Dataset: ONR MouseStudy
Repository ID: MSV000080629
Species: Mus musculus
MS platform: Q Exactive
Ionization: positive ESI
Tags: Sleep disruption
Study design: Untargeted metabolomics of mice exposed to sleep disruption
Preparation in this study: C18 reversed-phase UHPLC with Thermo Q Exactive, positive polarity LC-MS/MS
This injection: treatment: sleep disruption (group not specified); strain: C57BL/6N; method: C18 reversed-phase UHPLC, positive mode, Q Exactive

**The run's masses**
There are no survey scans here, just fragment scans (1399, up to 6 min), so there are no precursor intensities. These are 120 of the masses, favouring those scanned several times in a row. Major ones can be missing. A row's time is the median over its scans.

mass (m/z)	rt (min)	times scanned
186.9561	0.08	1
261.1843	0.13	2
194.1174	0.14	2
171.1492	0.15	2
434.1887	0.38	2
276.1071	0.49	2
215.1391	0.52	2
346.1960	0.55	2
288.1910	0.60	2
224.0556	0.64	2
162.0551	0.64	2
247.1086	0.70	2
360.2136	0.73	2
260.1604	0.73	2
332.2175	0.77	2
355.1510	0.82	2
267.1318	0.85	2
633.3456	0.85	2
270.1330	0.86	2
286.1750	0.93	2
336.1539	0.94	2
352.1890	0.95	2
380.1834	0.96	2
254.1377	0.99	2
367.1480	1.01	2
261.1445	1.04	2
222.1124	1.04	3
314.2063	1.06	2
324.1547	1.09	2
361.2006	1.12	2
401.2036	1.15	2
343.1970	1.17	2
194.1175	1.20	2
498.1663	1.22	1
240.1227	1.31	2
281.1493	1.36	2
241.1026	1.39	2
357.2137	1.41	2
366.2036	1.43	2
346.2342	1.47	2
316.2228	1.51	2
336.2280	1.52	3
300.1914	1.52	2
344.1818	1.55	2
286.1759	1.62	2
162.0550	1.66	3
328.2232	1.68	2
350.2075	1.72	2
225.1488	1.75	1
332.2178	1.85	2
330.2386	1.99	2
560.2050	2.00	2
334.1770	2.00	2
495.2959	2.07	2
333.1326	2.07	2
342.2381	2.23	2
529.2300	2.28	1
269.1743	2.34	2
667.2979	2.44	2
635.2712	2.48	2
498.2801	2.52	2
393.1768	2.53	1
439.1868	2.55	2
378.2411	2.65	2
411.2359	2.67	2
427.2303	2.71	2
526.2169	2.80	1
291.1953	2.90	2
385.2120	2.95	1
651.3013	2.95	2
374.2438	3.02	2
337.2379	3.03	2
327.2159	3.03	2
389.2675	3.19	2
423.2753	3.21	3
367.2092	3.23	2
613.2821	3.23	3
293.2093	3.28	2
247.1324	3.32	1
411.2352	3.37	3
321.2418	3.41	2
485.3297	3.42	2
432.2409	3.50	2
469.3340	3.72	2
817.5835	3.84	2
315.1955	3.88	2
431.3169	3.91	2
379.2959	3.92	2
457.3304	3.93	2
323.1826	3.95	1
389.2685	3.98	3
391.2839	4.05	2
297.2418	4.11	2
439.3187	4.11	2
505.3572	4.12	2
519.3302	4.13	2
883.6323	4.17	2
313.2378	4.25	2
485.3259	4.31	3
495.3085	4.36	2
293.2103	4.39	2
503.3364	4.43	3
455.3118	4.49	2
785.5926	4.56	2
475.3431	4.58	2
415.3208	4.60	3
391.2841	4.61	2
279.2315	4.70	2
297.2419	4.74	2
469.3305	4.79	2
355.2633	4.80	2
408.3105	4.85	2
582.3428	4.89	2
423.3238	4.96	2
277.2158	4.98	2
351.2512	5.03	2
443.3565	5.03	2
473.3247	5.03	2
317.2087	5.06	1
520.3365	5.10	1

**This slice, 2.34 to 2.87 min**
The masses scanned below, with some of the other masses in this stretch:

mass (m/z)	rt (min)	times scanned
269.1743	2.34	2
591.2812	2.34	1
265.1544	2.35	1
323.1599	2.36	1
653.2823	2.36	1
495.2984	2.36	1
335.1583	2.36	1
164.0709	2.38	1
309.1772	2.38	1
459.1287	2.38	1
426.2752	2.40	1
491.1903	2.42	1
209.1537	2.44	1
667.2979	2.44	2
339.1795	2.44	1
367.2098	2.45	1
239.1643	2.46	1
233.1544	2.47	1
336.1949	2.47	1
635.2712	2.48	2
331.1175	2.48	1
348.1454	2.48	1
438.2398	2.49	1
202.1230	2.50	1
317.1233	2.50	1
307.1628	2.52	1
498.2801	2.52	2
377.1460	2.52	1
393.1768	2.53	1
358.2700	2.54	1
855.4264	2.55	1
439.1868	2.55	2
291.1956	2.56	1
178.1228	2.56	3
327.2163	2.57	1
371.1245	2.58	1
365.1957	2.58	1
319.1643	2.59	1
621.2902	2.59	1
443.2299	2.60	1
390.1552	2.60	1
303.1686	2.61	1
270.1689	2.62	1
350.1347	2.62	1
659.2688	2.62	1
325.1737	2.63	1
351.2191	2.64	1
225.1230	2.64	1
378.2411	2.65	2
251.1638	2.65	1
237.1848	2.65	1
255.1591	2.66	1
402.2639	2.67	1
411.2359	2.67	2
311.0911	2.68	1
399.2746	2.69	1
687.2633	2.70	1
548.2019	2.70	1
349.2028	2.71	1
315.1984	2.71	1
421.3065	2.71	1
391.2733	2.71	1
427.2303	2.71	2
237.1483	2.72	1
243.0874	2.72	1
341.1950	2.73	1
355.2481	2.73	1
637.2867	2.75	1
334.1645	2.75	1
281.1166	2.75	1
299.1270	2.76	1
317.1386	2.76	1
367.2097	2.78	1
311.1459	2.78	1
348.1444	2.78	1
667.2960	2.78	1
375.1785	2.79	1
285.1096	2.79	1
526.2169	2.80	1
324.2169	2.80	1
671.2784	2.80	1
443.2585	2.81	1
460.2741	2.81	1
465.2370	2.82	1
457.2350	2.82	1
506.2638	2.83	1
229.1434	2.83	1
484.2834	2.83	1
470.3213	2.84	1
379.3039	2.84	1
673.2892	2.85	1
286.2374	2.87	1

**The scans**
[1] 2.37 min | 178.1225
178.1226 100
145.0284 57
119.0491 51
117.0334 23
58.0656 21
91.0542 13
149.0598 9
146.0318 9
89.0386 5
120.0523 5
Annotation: Likely formula C11H16NO ([M]+, ion C11H16NO+).

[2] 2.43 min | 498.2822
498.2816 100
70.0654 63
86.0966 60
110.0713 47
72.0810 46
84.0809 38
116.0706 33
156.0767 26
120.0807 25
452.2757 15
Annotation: Mass differences fit CH2O2 to 452.2757. Low-mass fragments fit 156.0767 C6H10N3O2+, 120.0807 C8H10N+, 116.0706 C5H10NO2+, 110.0713 C5H8N3+, 86.0966 C5H12N+, 84.0809 C5H10N+, 72.0810 C4H10N+, 70.0654 C4H8N+. Commonly read as 120.0807 (phenylalanine immonium), 110.0713 (histidine immonium), 86.0966 (leucine or isoleucine immonium), though other structures fit. Ranked ion formulas (unconfirmed): C24H40N3O8+, score 0.23.

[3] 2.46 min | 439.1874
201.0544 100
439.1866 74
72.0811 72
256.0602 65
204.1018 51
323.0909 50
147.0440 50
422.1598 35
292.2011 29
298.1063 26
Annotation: Likely formula C24H26N2O6 ([M+H]+, ion C24H27N2O6+). Confidence 0.83.
Assigned peaks: 72.0811 C4H10N+ | 147.0440 C9H7O2+ | 201.0544 C12H9O3+ | 204.1018 C12H14NO2+ | 256.0602 C14H10NO4+ | 298.1063 C17H16NO4+ | 323.0909 C19H15O5+ | 422.1598 C24H24NO6+ (NH3 lost) | 439.1866 C24H27N2O6+ (precursor)

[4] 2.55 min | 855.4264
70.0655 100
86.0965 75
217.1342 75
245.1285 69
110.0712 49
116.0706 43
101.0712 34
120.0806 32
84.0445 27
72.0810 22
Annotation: Low-mass fragments fit 120.0806 C8H10N+, 116.0706 C5H10NO2+, 110.0712 C5H8N3+, 101.0712 C4H9N2O+, 86.0965 C5H12N+, 84.0445 C4H6NO+, 72.0810 C4H10N+, 70.0655 C4H8N+. Commonly read as 120.0806 (phenylalanine immonium), 110.0712 (histidine immonium), 86.0965 (leucine or isoleucine immonium), though other structures fit.

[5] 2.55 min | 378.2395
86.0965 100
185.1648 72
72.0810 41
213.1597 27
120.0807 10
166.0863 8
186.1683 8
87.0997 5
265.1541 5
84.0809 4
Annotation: Likely formula C20H31N3O4 ([M+H]+, ion C20H32N3O4+). Confidence 0.98. Likely class: Polypeptides.
Assigned peaks: 72.0810 C4H10N+ | 86.0965 C5H12N+ | 120.0807 C8H10N+ | 166.0863 C9H12NO2+ | 185.1648 C10H21N2O+ | 213.1597 C11H21N2O2+ | 265.1541 C14H21N2O3+
Ranked candidates for C20H31N3O4 [M+H]+: 0.44 Ile-Val-Phe, CCC(C)C(N)C(=O)NC(C(=O)NC(Cc1ccccc1)C(=O)O)C(C)C | 0.04 Leu-Val-Phe, CC(C)CC(N)C(=O)NC(C(=O)NC(Cc1ccccc1)C(=O)O)C(C)C | 0.03 Val-Ile-Phe, CCC(C)C(NC(=O)C(N)C(C)C)C(=O)NC(Cc1ccccc1)C(=O)O | 0.49 not listed

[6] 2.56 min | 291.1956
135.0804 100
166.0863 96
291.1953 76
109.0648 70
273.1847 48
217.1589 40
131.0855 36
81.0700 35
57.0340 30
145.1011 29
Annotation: Mass differences fit H2O to 273.1847. Low-mass fragments fit 145.1011 C11H13+, 135.0804 C9H11O+, 131.0855 C10H11+, 109.0648 C7H9O+, 81.0700 C6H9+, 57.0340 C3H5O+.

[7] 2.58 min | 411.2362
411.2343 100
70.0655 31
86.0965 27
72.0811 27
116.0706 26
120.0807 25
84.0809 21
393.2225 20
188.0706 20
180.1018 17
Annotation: Low-mass fragments fit 120.0807 C8H10N+, 116.0706 C5H10NO2+, 86.0965 C5H12N+, 84.0809 C5H10N+, 72.0811 C4H10N+, 70.0655 C4H8N+. Commonly read as 120.0807 (phenylalanine immonium), 86.0965 (leucine or isoleucine immonium), 84.0809 (lysine or pipecolate immonium), though other structures fit.

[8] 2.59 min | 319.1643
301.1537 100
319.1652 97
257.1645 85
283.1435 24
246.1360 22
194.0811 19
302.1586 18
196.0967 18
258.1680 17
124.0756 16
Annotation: Likely formula C17H22N2O4 ([M+H]+, ion C17H23N2O4+). Confidence 0.91.
Assigned peaks: 124.0756 C7H10NO+ | 194.0811 C10H12NO3+ | 196.0967 C10H14NO3+ | 246.1360 C14H18N2O2+• | 257.1645 C16H21N2O+ (CH2O3 lost) | 283.1435 C17H19N2O2+ (2 H2O lost) | 301.1537 C17H21N2O3+ (H2O lost) | 319.1652 C17H23N2O4+ (precursor)

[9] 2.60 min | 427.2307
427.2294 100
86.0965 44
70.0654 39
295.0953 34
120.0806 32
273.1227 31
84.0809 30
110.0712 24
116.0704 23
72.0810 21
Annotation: Low-mass fragments fit 120.0806 C8H10N+, 116.0704 C5H10NO2+, 110.0712 C5H8N3+, 86.0965 C5H12N+, 84.0809 C5H10N+, 72.0810 C4H10N+, 70.0654 C4H8N+. Commonly read as 120.0806 (phenylalanine immonium), 110.0712 (histidine immonium), 86.0965 (leucine or isoleucine immonium), though other structures fit.

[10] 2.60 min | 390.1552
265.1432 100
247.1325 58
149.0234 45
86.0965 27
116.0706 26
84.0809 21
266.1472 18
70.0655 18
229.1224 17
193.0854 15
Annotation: Ranked ion formulas (unconfirmed): C20H24NO7+, score 0.76. Under C20H24NO7+: peaks explained: 265.1432 C15H21O4+, 247.1325 C15H19O3+, 229.1224 C15H17O2+, 193.0854 C11H13O3+, 149.0234 C8H5O3+.

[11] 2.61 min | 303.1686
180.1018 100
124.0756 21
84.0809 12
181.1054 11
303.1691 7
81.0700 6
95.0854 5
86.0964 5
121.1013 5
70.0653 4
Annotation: Best ion formula, uncertain: C17H23N2O3+. Confidence 0.53.
Assigned peaks: 81.0700 C6H9+ | 84.0809 C5H10N+ | 86.0964 C5H12N+ | 95.0854 C7H11+ | 124.0756 C7H10NO+ | 180.1018 C10H14NO2+ | 303.1691 C17H23N2O3+ (precursor)

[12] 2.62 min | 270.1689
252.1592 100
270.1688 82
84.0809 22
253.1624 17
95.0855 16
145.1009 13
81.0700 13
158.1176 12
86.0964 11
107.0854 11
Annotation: Best ion formula, uncertain: C14H24NO4+. Confidence 0.53.
Assigned peaks: 81.0700 C6H9+ | 84.0809 C5H10N+ | 86.0964 C5H12N+ | 95.0855 C7H11+ | 107.0854 C8H11+ | 145.1009 C11H13+ | 158.1176 C8H16NO2+ | 252.1592 C14H22NO3+ (H2O lost) | 270.1688 C14H24NO4+ (precursor)

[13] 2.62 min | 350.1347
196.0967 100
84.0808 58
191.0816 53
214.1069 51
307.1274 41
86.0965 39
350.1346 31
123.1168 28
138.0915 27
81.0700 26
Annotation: Ranked ion formulas (unconfirmed): C16H20N3O6+, score 0.70. Top candidate: [M+H]+ of C16H19N3O6. Under C16H20N3O6+: assigned ions: 307.1274 C15H19N2O5+, 214.1069 C10H16NO4+, 196.0967 C10H14NO3+, 191.0816 C10H11N2O2+, 138.0915 C8H12NO+, 123.1168 C9H15+, 86.0965 C5H12N+, 84.0808 C5H10N+, 81.0700 C6H9+.

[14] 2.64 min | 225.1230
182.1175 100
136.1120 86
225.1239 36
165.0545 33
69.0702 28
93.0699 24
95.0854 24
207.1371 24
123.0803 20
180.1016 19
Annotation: Likely formula C11H16N2O3 ([M+H]+, ion C11H17N2O3+). Confidence 0.79.
Assigned peaks: 69.0702 C5H9+ | 93.0699 C7H9+ | 95.0854 C7H11+ | 123.0803 C8H11O+ | 136.1120 C9H14N+ (C2H3NO3 lost) | 165.0545 C9H9O3+ (C2H8N2 lost) | 180.1016 C10H14NO2+ (CH3NO lost) | 182.1175 C10H16NO2+ (HNCO lost) | 225.1239 C11H17N2O3+ (precursor)
Ranked candidates for C11H16N2O3 [M+H]+: 0.18 Butalbital, C=CCC1(CC(C)C)C(=O)NC(=O)NC1=O | 0.09 Talbutal, C=CCC1(C(C)CC)C(=O)NC(=O)NC1=O | 0.73 not listed

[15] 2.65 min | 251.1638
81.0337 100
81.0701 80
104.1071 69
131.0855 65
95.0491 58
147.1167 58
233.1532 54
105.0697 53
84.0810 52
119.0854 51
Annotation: Mass differences fit H2O to 233.1532. Low-mass fragments fit 147.1167 C11H15+, 131.0855 C10H11+, 119.0854 C9H11+, 105.0697 C8H9+, 104.1071 C5H14NO+, 95.0491 C6H7O+, 84.0810 C5H10N+, 81.0701 C6H9+, 81.0337 C5H5O+. Commonly read as 104.1071 (choline), 84.0810 (lysine or pipecolate immonium), though other structures fit.

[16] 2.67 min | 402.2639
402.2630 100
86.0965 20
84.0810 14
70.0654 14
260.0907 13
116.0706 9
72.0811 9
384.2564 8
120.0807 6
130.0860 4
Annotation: Likely formula C24H35NO4 ([M+H]+, ion C24H36NO4+). Confidence 0.76.
Assigned peaks: 70.0654 C4H8N+ | 72.0811 C4H10N+ | 84.0810 C5H10N+ | 86.0965 C5H12N+ | 116.0706 C5H10NO2+ | 120.0807 C8H10N+ | 130.0860 C6H12NO2+ | 260.0907 C14H14NO4+ | 402.2630 C24H36NO4+ (precursor)

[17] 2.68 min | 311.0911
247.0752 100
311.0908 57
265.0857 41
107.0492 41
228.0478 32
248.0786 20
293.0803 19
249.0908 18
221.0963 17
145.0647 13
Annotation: The ion is C18H15O5+. Confidence 0.99.
Assigned peaks: 107.0492 C7H7O+ | 145.0647 C10H9O+ | 221.0963 C16H13O+ (C2H2O4 lost) | 247.0752 C17H11O2+ (CH2O2 + H2O lost) | 249.0908 C17H13O2+ (CH2O3 lost) | 265.0857 C17H13O3+ (CH2O2 lost) | 293.0803 C18H13O4+ (H2O lost) | 311.0908 C18H15O5+ (precursor)

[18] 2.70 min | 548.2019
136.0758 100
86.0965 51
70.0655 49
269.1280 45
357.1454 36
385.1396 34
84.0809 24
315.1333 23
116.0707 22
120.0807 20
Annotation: Likely formula C29H29N3O8 ([M+H]+, ion C29H30N3O8+). Confidence 0.97. Likely class: Carboxylic acids and derivatives.
Assigned peaks: 70.0655 C4H8N+ | 84.0809 C5H10N+ | 86.0965 C5H12N+ | 116.0707 C5H10NO2+ | 120.0807 C8H10N+ | 136.0758 C8H10NO+ | 269.1280 C16H17N2O2+ | 315.1333 C17H19N2O4+ | 357.1454 C19H21N2O5+ | 385.1396 C20H21N2O6+
Ranked candidates for C29H29N3O8 [M+H]+: 0.36 CC(=O)NC1Cc2cccc(c2)Oc2cc(ccc2O)CC(C(=O)O)NC(=O)C(Cc2ccc(O)cc2)NC1=O | 0.20 CC(=O)NC1Cc2ccc(cc2)Oc2cc(ccc2O)CC(C(=O)O)N=C(O)C(Cc2ccc(O)cc2)N=C1O | 0.44 not listed

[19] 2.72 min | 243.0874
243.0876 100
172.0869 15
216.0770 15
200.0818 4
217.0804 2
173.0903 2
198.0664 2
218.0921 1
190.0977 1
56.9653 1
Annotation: lumichrome, C12H10N4O2, [M+H]+, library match (level 2). SMILES c1(C)cc2nc3c(=O)[nH]c(=O)[nH]c3nc2cc1C. Class: Organoheterocyclic compounds > Pteridines and derivatives.
Assigned peaks: 172.0869 C10H10N3+ (C2HNO2 lost) | 198.0664 C11H8N3O+ (CH3NO lost) | 200.0818 C11H10N3O+ (HNCO lost) | 216.0770 C11H10N3O2+ (HCN lost) | 243.0876 C12H11N4O2+ (precursor)

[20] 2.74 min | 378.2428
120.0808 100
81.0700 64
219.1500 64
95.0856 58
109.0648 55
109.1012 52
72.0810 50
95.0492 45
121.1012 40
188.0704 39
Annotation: Low-mass fragments fit 120.0808 C8H10N+, 109.1012 C8H13+, 109.0648 C7H9O+, 95.0856 C7H11+, 95.0492 C6H7O+, 81.0700 C6H9+, 72.0810 C4H10N+. Commonly read as 120.0808 (phenylalanine immonium), though other structures fit.

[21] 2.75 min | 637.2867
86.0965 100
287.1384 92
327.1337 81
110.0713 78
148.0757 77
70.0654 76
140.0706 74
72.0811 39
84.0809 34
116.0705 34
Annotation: Likely formula C33H40N4O9 ([M+H]+, ion C33H41N4O9+). Confidence 0.92. Likely class: Tetrapyrroles and derivatives.
Assigned peaks: 70.0654 C4H8N+ | 72.0811 C4H10N+ | 84.0809 C5H10N+ | 86.0965 C5H12N+ | 110.0713 C5H8N3+ | 116.0705 C5H10NO2+ | 140.0706 C7H10NO2+ | 148.0757 C9H10NO+ | 287.1384 C16H19N2O3+ | 327.1337 C18H19N2O4+

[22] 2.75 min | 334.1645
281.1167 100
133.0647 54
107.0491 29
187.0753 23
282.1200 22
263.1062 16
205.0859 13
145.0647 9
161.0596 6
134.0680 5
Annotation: Likely formula C18H20O5 ([M+NH4]+, ion C18H24NO5+). Confidence 0.97.
Assigned peaks: 107.0491 C7H7O+ | 133.0647 C9H9O+ | 145.0647 C10H9O+ | 161.0596 C10H9O2+ | 187.0753 C12H11O2+ | 205.0859 C12H13O3+ | 263.1062 C18H15O2+ | 281.1167 C18H17O3+ (2 H2O + NH3 lost)

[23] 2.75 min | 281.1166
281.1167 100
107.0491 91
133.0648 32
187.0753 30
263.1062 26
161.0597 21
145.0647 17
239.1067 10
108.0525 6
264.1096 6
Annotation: Appears at about the same time as scan 22, and together they fit one molecule, C18H20O5, as [M+NH4]+ there and [M+H-2H2O]+ here. The ion is then C18H17O3+.
Assigned peaks: 107.0491 C7H7O+ | 133.0648 C9H9O+ | 145.0647 C10H9O+ | 161.0597 C10H9O2+ | 187.0753 C12H11O2+ (C6H6O lost) | 239.1067 C16H15O2+ (C2H2O lost) | 263.1062 C18H15O2+ (H2O lost) | 281.1167 C18H17O3+ (precursor)

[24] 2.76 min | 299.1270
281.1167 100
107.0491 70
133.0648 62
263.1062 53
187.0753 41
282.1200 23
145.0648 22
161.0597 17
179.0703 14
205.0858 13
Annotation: Elutes with scan 22, and together they fit one molecule, C18H20O5, as [M+NH4]+ there and [M+H-H2O]+ here. Going by this scan only: C18H18O4, [M+H]+: Enterolactone or an isomer (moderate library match). c1ccc(CC2C(=O)OCC2Cc2cccc(O)c2)cc1O. Belongs to Lignans, neolignans and related compounds / Furanoid lignans.
Assigned peaks: 107.0491 C7H7O+ | 133.0648 C9H9O+ | 145.0648 C10H9O+ | 161.0597 C10H9O2+ | 179.0703 C10H11O3+ | 187.0753 C12H11O2+ | 205.0858 C12H13O3+ (C6H6O lost) | 263.1062 C18H15O2+ (2 H2O lost) | 281.1167 C18H17O3+ (H2O lost)

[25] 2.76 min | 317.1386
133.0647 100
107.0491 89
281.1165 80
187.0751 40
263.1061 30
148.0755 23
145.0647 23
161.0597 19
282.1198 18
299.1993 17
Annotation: Appears at about the same time as scan 22, and the two masses fit one molecule, C18H20O5, as [M+NH4]+ there and [M+H]+ here. The ion is then C18H21O5+.
Assigned peaks: 107.0491 C7H7O+ | 133.0647 C9H9O+ | 145.0647 C10H9O+ | 161.0597 C10H9O2+ | 187.0751 C12H11O2+ | 263.1061 C18H15O2+ (3 H2O lost) | 281.1165 C18H17O3+ (2 H2O lost)

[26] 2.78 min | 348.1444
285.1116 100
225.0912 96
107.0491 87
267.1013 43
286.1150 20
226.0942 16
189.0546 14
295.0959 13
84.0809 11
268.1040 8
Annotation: Likely formula C18H18O6 ([M+NH4]+, ion C18H22NO6+). Confidence 1.00.
Assigned peaks: 107.0491 C7H7O+ | 189.0546 C11H9O3+ | 225.0912 C15H13O2+ | 267.1013 C17H15O3+ | 285.1116 C17H17O4+ (CH5NO2 lost) | 295.0959 C18H15O4+ (2 H2O + NH3 lost)

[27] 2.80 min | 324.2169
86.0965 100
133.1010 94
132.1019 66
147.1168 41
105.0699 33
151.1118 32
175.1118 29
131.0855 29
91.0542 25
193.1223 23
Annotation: [M+H]+ of C18H29NO4: JA-L-Ile, CCC=CCC1C(=O)CCC1CC(=O)NC(C(=O)O)C(C)CC, or an isomer much like it. Confidence 0.92. Likely class: Carboxylic acids and derivatives.
Assigned peaks: 86.0965 C5H12N+ | 91.0542 C7H7+ | 105.0699 C8H9+ | 131.0855 C10H11+ | 132.1019 C6H14NO2+ | 147.1168 C11H15+ | 151.1118 C10H15O+ | 175.1118 C12H15O+ | 193.1223 C12H17O2+

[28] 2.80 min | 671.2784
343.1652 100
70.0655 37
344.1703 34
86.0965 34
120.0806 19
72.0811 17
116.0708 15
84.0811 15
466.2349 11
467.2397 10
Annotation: Low-mass fragments fit 120.0806 C8H10N+, 116.0708 C5H10NO2+, 86.0965 C5H12N+, 84.0811 C5H10N+, 72.0811 C4H10N+, 70.0655 C4H8N+. Commonly read as 120.0806 (phenylalanine immonium), 86.0965 (leucine or isoleucine immonium), 84.0811 (lysine or pipecolate immonium), though other structures fit.

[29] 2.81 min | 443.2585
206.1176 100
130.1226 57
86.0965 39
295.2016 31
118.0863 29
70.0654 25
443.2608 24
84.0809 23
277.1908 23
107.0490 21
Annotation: Low-mass fragments fit 130.1226 C7H16NO+, 118.0863 C5H12NO2+, 86.0965 C5H12N+, 84.0809 C5H10N+, 70.0654 C4H8N+. Commonly read as 86.0965 (leucine or isoleucine immonium), 84.0809 (lysine or pipecolate immonium), 70.0654 (proline immonium), though other structures fit.

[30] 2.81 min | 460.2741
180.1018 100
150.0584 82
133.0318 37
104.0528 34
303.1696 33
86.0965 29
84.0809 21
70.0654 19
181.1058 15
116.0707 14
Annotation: Best ion formula, uncertain: C23H42NO6S+. A better scan would help confirm this. Confidence 0.68.
Assigned peaks: 70.0654 C4H8N+ | 84.0809 C5H10N+ | 86.0965 C5H12N+ | 104.0528 C4H10NS+ | 116.0707 C5H10NO2+ | 133.0318 C5H9O2S+ | 150.0584 C5H12NO2S+ | 180.1018 C10H14NO2+

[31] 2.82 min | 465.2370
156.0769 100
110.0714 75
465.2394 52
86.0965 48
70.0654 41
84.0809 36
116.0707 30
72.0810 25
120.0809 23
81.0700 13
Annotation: Low-mass fragments fit 120.0809 C8H10N+, 116.0707 C5H10NO2+, 86.0965 C5H12N+, 84.0809 C5H10N+, 81.0700 C6H9+, 72.0810 C4H10N+, 70.0654 C4H8N+. Commonly read as 120.0809 (phenylalanine immonium), 86.0965 (leucine or isoleucine immonium), 84.0809 (lysine or pipecolate immonium), though other structures fit.

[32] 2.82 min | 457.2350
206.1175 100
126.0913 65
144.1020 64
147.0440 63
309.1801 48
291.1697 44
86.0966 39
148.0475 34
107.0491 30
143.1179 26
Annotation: Best ion formula, uncertain: C25H33N2O6+. Confidence 0.50.
Assigned peaks: 86.0966 C5H12N+ | 107.0491 C7H7O+ | 126.0913 C7H12NO+ | 143.1179 C7H15N2O+ | 144.1020 C7H14NO2+ | 147.0440 C9H7O2+ | 206.1175 C12H16NO2+ | 291.1697 C16H23N2O3+ | 309.1801 C16H25N2O4+
Ranked candidates for C25H32N2O6 [M+H]+: 0.12 O=C(O)CCCN(CCCNC(=O)CCc1ccc(O)cc1)C(=O)CCc1ccc(O)cc1 (in silico) | 0.88 not listed

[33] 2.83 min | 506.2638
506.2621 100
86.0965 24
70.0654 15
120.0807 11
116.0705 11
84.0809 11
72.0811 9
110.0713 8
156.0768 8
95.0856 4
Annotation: Best ion formula, uncertain: C27H37N3NaO5+. Another ion of the same compound would help confirm this. Confidence 0.60.
Assigned peaks: 70.0654 C4H8N+ | 72.0811 C4H10N+ | 84.0809 C5H10N+ | 86.0965 C5H12N+ | 95.0856 C7H11+ | 110.0713 C5H8N3+ | 116.0705 C5H10NO2+ | 120.0807 C8H10N+ | 156.0768 C6H10N3O2+ | 506.2621 C27H37N3NaO5+ (precursor)

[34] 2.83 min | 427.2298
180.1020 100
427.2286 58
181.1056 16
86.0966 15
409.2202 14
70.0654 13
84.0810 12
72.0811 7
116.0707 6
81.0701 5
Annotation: Mass differences fit H2O to 409.2202. Low-mass fragments fit 116.0707 C5H10NO2+, 86.0966 C5H12N+, 84.0810 C5H10N+, 72.0811 C4H10N+, 70.0654 C4H8N+.

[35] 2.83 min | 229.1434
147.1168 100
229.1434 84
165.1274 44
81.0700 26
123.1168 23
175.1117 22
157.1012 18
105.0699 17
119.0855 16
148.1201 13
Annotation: Level 3: C12H20O4 | [M+H]+ | FA 12:2;O2 or isomer. Class: fatty acid.
Assigned peaks: 81.0700 C6H9+ | 105.0699 C8H9+ | 119.0855 C9H11+ | 123.1168 C9H15+ | 147.1168 C11H15+ | 157.1012 C12H13+ | 165.1274 C11H17O+ (CH2O2 + H2O lost) | 175.1117 C12H15O+ (3 H2O lost) | 229.1434 C12H21O4+ (precursor)

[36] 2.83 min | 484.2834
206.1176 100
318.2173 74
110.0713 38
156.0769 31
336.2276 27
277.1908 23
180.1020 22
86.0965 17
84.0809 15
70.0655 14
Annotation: Low-mass fragments fit 110.0713 C5H8N3+, 86.0965 C5H12N+, 84.0809 C5H10N+, 70.0655 C4H8N+. Commonly read as 110.0713 (histidine immonium), 86.0965 (leucine or isoleucine immonium), though other structures fit. Ranked ion formulas (unconfirmed): C24H42N3O5S+, score 0.32.

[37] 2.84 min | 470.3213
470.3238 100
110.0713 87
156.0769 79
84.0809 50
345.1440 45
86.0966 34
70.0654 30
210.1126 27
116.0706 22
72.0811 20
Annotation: Low-mass fragments fit 116.0706 C5H10NO2+, 110.0713 C5H8N3+, 86.0966 C5H12N+, 84.0809 C5H10N+, 72.0811 C4H10N+, 70.0654 C4H8N+. Commonly read as 110.0713 (histidine immonium), 86.0966 (leucine or isoleucine immonium), 84.0809 (lysine or pipecolate immonium), though other structures fit. Ranked ion formulas (unconfirmed): C24H44N3O6+, score 0.13.

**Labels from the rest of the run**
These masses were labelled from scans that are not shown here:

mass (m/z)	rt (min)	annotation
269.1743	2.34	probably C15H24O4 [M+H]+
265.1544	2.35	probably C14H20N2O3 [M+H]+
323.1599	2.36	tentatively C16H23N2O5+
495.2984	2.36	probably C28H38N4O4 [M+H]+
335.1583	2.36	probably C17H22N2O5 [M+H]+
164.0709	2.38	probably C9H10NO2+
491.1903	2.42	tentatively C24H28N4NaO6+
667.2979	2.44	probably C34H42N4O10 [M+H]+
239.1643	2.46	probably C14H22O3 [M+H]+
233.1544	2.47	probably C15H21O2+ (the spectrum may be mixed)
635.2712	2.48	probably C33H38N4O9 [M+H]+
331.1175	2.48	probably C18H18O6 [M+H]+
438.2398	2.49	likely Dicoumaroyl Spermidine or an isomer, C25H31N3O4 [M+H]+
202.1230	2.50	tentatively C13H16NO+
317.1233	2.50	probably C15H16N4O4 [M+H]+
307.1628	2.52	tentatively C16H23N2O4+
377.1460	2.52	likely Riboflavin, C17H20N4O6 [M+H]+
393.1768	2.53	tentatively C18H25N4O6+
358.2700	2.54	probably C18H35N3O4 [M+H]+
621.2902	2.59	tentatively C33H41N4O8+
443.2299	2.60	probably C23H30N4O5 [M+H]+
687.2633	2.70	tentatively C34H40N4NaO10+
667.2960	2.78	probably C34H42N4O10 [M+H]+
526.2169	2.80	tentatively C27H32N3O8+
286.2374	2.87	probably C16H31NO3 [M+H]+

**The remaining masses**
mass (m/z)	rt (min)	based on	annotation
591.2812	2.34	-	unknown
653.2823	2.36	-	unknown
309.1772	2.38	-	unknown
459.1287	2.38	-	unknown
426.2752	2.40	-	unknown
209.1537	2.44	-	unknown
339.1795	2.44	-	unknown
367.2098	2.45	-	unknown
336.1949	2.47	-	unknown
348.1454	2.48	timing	probably [M+NH4]+ of the molecule that gives 331.1175 (C18H18O6)
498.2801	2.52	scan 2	unknown
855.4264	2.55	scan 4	unknown
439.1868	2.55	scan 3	probably C24H26N2O6 [M+H]+
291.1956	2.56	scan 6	unknown
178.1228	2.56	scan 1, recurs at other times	probably C11H16NO [M]+ (perhaps background, or a peak's tail)
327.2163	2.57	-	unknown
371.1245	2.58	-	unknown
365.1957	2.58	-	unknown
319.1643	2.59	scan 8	probably C17H22N2O4 [M+H]+
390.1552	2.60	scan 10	unknown
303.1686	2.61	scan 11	tentatively C17H23N2O3+
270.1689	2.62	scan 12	tentatively C14H24NO4+
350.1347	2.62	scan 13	unknown
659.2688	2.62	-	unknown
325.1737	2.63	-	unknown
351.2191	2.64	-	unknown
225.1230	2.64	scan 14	probably C11H16N2O3 [M+H]+
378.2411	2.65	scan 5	probably C20H31N3O4 [M+H]+
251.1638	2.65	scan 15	unknown
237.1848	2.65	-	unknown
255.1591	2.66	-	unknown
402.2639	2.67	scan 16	probably C24H35NO4 [M+H]+
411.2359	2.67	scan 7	unknown
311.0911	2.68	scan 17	C18H15O5+
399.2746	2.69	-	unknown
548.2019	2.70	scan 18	probably C29H29N3O8 [M+H]+
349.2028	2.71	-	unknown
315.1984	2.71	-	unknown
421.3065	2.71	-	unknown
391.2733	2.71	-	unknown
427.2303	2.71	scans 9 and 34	unknown
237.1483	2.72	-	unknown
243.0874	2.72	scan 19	putatively lumichrome, C12H10N4O2 [M+H]+
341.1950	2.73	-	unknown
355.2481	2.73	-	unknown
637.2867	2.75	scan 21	probably C33H40N4O9 [M+H]+
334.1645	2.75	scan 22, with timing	probably [M+NH4]+ of the molecule that gives 317.1386 (C18H20O5)
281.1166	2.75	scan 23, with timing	probably [M+H-H2O]+ of the molecule that gives 299.1270 (tentatively Enterolactone or an isomer)
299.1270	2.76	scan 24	tentatively Enterolactone or an isomer, C18H18O4 [M+H]+
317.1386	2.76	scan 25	probably C18H20O5 [M+H]+
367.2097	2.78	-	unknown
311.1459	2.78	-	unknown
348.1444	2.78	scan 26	probably C18H18O6 [M+NH4]+
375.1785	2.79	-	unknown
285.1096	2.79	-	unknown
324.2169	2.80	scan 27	JA-L-Ile or an isomer, C18H29NO4 [M+H]+
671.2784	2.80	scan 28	unknown
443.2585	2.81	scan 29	unknown
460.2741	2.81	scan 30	tentatively C23H42NO6S+
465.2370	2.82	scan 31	unknown
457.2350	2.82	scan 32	tentatively C25H33N2O6+
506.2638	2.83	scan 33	tentatively C27H37N3NaO5+
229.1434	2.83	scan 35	tentatively FA 12:2;O2 or an isomer, C12H20O4 [M+H]+
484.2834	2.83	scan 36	unknown
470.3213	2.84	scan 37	unknown
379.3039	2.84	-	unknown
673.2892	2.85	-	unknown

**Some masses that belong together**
- At 2.48 min, 2 masses probably come from one molecule, C18H18O6: 331.1175 [M+H]+ and 348.1454 [M+NH4]+.
- At 2.76 min, 2 masses probably come from one molecule, tentatively Enterolactone or an isomer (C18H18O4): 299.1270 [M+H]+ and 281.1166 [M+H-H2O]+.
- At 2.76 min, 2 masses probably come from one molecule, C18H20O5: 317.1386 [M+H]+ and 334.1645 [M+NH4]+.